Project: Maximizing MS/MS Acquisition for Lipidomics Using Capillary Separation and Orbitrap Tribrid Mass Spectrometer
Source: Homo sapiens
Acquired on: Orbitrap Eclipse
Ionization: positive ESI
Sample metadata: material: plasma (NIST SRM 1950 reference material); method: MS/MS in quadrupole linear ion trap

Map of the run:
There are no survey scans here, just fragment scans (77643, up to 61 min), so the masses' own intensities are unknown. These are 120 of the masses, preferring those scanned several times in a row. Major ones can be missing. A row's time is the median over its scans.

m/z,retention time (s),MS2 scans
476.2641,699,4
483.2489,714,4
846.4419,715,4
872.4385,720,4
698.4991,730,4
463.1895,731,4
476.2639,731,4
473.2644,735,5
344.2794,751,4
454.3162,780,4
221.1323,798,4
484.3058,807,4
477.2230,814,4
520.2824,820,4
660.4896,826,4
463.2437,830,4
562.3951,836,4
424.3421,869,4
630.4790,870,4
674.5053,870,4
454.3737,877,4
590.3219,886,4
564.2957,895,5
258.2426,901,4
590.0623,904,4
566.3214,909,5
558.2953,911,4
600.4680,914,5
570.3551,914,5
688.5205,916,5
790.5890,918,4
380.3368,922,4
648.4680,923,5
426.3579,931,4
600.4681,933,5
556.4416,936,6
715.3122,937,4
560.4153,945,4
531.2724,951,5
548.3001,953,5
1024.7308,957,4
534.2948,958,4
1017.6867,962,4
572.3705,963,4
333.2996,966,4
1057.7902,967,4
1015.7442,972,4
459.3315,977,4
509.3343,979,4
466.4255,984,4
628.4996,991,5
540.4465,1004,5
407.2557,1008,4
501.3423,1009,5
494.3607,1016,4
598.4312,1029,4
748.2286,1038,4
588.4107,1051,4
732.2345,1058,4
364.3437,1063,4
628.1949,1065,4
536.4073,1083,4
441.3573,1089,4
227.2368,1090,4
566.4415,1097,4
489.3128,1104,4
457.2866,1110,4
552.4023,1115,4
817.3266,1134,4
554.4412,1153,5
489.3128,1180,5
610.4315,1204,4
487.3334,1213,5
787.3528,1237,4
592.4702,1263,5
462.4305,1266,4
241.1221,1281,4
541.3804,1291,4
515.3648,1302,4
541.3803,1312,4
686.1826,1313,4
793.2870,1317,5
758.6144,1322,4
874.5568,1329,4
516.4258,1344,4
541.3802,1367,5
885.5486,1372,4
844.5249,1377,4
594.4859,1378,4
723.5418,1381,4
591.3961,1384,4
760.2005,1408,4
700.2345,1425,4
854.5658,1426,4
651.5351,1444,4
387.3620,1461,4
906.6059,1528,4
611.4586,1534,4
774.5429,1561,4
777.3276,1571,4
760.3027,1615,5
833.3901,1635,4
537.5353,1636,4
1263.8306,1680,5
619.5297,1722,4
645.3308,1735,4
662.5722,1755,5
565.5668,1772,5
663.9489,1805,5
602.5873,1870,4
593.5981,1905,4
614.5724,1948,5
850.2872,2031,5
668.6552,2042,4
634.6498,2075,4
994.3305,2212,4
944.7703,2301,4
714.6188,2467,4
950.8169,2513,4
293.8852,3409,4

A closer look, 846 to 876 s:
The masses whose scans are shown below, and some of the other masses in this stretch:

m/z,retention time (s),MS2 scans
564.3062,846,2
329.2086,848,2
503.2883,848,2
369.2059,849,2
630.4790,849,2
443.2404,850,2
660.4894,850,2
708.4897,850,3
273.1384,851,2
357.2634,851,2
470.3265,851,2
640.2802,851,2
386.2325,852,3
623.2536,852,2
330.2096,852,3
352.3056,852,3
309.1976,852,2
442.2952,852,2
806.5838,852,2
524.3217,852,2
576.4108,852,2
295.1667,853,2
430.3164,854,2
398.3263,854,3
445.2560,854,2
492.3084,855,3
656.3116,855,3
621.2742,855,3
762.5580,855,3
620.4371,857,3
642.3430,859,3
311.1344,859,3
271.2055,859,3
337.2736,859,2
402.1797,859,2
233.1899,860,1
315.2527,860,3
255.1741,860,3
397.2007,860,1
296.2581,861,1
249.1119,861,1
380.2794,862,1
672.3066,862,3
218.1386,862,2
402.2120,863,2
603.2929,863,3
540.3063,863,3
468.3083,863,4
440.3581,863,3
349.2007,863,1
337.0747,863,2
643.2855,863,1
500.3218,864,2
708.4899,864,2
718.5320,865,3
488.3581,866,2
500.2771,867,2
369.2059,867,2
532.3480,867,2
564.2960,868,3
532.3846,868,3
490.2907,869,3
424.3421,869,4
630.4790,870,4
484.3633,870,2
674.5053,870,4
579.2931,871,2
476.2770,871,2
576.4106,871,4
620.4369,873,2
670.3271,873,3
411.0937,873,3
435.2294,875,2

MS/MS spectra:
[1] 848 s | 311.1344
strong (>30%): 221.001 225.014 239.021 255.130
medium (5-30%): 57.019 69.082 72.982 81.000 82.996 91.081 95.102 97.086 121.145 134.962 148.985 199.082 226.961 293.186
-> Reads as siloxane background ion. This scan alone may not settle the call. (p = 0.93)

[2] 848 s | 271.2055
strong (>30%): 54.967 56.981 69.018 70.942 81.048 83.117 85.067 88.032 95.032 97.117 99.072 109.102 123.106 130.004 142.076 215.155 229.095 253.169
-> Unknown.

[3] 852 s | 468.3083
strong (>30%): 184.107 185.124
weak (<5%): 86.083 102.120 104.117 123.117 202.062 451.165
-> Ion formula probably C22H47NO7P+. This scan alone may not settle the call. Much of the strong signal is not assigned to this ion.

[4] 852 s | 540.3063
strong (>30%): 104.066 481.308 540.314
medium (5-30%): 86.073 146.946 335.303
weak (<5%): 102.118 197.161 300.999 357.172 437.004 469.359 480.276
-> Composition C26H48NNaO7P+; not identified further. This scan alone may not settle the call.

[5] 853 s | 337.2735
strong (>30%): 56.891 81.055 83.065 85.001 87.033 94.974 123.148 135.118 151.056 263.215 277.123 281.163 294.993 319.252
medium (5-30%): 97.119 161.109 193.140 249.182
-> Ion formula probably C21H37O3+.

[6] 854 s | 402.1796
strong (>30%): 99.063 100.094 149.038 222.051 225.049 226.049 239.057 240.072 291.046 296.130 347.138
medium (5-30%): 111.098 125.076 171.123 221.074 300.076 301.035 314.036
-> Unknown.

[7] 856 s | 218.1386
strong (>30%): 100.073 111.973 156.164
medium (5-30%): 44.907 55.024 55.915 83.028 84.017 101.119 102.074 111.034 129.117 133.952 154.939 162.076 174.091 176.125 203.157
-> Ion formula probably C10H20NO4+. Much of the strong signal is not assigned to this ion.

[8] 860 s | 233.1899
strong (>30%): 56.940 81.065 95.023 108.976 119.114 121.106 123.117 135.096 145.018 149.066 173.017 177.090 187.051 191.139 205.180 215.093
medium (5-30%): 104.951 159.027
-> Ion formula probably C16H25O+.

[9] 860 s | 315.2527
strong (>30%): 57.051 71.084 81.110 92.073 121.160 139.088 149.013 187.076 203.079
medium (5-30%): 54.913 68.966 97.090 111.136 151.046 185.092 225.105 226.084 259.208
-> Unknown.

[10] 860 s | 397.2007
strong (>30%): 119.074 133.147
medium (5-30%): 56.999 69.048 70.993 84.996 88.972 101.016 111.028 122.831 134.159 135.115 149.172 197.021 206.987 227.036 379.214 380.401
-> Composition C24H29O5+; not identified further. This scan alone may not settle the call.

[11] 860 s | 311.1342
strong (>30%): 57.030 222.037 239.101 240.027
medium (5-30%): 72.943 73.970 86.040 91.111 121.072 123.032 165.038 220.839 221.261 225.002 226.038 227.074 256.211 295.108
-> Reads as siloxane background ion. This scan alone may not settle the call. (p = 0.93)

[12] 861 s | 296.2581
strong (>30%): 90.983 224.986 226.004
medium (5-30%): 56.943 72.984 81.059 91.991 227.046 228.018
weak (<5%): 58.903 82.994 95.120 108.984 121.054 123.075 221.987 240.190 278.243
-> Ion formula probably C18H34NO2+. Much of the strong signal is not assigned to this ion.

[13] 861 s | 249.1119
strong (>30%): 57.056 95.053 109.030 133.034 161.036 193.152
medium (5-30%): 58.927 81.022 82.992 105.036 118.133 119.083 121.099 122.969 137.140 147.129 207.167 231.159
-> Ion formula probably C14H17O4+. This scan alone may not settle the call. Much of the strong signal is not assigned to this ion.

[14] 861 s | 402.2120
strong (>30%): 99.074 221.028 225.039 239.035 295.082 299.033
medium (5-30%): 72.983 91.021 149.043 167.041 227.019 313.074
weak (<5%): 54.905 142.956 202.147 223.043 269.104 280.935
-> Ion formula probably C19H32NO8+. This scan alone may not settle the call. Much of the strong signal is not assigned to this ion.

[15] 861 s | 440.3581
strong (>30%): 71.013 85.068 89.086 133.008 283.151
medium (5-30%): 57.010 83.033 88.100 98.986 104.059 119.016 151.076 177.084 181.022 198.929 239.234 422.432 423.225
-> Composition C22H50NO7+; not identified further. This scan alone may not settle the call. Much of the strong signal is not assigned to this ion.

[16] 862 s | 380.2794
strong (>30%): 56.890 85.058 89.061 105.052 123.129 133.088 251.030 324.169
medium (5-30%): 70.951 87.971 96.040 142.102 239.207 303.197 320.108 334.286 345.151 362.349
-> Ion formula probably C22H38NO4+.

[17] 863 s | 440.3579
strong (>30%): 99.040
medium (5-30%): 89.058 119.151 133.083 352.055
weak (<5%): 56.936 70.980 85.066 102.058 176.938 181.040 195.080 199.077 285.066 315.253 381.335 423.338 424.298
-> Composition C22H50NO7+; not identified further. This scan alone may not settle the call. Much of the strong signal is not assigned to this ion.

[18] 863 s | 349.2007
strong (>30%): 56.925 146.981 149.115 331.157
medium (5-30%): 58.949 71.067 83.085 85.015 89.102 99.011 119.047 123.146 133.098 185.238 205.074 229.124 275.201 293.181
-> Ion formula probably C20H29O5+.

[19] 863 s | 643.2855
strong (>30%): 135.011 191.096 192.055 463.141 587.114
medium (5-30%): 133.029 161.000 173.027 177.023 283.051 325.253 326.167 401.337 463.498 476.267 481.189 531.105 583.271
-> C32H41F2N6O4S+ fits the precursor's mass; [M+H]+ of C32H40F2N6O4S. Structure not assigned.
Annotated peaks:
  191.096 = C6H15N4OS+
  463.141 = C24H23N4O4S+ loss of C8H18F2N2
  481.189 = C25H29N4O4S+ loss of C7H12F2N2
  583.271 = C31H40FN4O4S+ loss of CHFN2

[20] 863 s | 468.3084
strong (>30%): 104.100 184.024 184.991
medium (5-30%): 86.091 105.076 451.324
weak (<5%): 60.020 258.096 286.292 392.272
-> Composition C22H47NO7P+; not identified further. This scan alone may not settle the call. Much of the strong signal is not assigned to this ion.

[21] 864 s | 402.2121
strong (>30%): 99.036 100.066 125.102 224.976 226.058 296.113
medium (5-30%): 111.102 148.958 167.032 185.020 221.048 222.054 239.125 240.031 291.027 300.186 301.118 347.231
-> Ion formula probably C19H32NO8+. This scan alone may not settle the call. Much of the strong signal is not assigned to this ion.

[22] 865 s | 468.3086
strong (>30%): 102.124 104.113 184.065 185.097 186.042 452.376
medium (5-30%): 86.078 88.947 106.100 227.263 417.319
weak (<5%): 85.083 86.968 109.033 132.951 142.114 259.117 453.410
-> Composition C22H47NO7P+; not identified further. This scan alone may not settle the call. Much of the strong signal is not assigned to this ion.

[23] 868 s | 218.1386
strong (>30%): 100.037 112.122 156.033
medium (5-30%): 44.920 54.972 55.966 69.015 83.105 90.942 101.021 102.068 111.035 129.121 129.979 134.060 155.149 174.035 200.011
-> Ion formula probably C10H20NO4+. Much of the strong signal is not assigned to this ion.

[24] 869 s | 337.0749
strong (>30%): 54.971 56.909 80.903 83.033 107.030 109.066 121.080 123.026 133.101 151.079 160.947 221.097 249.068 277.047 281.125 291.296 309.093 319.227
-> Unassigned.

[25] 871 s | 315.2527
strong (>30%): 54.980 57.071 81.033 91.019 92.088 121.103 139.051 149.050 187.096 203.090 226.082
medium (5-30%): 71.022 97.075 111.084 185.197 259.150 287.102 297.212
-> Unknown.

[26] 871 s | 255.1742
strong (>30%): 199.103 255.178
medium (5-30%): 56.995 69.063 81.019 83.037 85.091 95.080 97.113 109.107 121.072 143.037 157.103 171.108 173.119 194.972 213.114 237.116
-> No annotation.

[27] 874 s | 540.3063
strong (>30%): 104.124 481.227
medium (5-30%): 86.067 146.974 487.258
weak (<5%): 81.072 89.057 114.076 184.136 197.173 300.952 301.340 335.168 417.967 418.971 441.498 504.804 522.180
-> Ion formula probably C26H48NNaO7P+. Another ion of the same compound would help confirm this. Much of the strong signal is not assigned to this ion.

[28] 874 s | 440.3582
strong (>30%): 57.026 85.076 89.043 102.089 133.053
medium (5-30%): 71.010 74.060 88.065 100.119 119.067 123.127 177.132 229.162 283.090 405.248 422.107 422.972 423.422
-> Ion formula probably C22H50NO7+. This scan alone may not settle the call.

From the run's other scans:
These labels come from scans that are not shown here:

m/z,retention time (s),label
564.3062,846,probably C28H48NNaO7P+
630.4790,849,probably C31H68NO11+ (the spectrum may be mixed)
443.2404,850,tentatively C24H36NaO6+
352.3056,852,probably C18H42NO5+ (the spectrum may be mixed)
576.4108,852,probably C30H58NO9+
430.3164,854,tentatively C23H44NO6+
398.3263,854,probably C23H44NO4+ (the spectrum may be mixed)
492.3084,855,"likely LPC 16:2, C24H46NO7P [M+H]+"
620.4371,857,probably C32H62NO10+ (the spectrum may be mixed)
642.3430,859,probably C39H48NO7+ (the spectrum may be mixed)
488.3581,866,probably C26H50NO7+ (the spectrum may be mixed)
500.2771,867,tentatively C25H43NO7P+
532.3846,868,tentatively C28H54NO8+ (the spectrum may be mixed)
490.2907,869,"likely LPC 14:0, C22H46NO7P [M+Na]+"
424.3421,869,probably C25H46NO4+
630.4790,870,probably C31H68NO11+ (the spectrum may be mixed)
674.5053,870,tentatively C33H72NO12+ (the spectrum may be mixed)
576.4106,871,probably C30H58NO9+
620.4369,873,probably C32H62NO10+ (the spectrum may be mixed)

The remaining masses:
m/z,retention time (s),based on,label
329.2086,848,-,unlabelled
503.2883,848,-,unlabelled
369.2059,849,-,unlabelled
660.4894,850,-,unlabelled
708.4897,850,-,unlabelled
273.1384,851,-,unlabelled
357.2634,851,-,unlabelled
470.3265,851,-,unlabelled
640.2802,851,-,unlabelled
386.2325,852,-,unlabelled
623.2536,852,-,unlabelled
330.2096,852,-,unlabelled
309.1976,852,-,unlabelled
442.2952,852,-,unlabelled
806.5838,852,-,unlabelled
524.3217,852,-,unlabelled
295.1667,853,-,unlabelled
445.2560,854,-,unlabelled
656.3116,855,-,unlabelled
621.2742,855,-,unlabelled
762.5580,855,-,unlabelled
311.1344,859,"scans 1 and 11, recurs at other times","probably a siloxane background ion (perhaps background, or a peak's tail)"
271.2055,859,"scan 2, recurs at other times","unlabelled (perhaps background, or a peak's tail)"
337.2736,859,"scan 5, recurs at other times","tentatively C21H37O3+ (perhaps background, or a peak's tail)"
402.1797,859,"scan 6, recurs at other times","unlabelled (perhaps background, or a peak's tail)"
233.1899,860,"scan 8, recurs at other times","tentatively C16H25O+ (perhaps background, or a peak's tail)"
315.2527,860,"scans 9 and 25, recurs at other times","unlabelled (perhaps background, or a peak's tail)"
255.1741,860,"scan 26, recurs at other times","unlabelled (perhaps background, or a peak's tail)"
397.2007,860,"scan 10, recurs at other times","probably C24H29O5+ (perhaps background, or a peak's tail)"
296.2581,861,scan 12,tentatively C18H34NO2+ (the spectrum may be mixed)
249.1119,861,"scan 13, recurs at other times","tentatively C14H17O4+ (the spectrum may be mixed) (perhaps background, or a peak's tail)"
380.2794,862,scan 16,tentatively C22H38NO4+
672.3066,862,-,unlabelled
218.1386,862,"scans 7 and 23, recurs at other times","tentatively C10H20NO4+ (the spectrum may be mixed) (perhaps background, or a peak's tail)"
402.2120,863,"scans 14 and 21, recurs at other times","tentatively C19H32NO8+ (the spectrum may be mixed) (perhaps background, or a peak's tail)"
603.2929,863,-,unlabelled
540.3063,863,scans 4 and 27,probably C26H48NNaO7P+
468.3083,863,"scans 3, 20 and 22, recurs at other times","tentatively C22H47NO7P+ (the spectrum may be mixed) (perhaps background, or a peak's tail)"
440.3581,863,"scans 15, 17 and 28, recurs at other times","probably C22H50NO7+ (the spectrum may be mixed) (perhaps background, or a peak's tail)"
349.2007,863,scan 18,tentatively C20H29O5+
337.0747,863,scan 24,unlabelled
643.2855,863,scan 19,probably C32H40F2N6O4S [M+H]+
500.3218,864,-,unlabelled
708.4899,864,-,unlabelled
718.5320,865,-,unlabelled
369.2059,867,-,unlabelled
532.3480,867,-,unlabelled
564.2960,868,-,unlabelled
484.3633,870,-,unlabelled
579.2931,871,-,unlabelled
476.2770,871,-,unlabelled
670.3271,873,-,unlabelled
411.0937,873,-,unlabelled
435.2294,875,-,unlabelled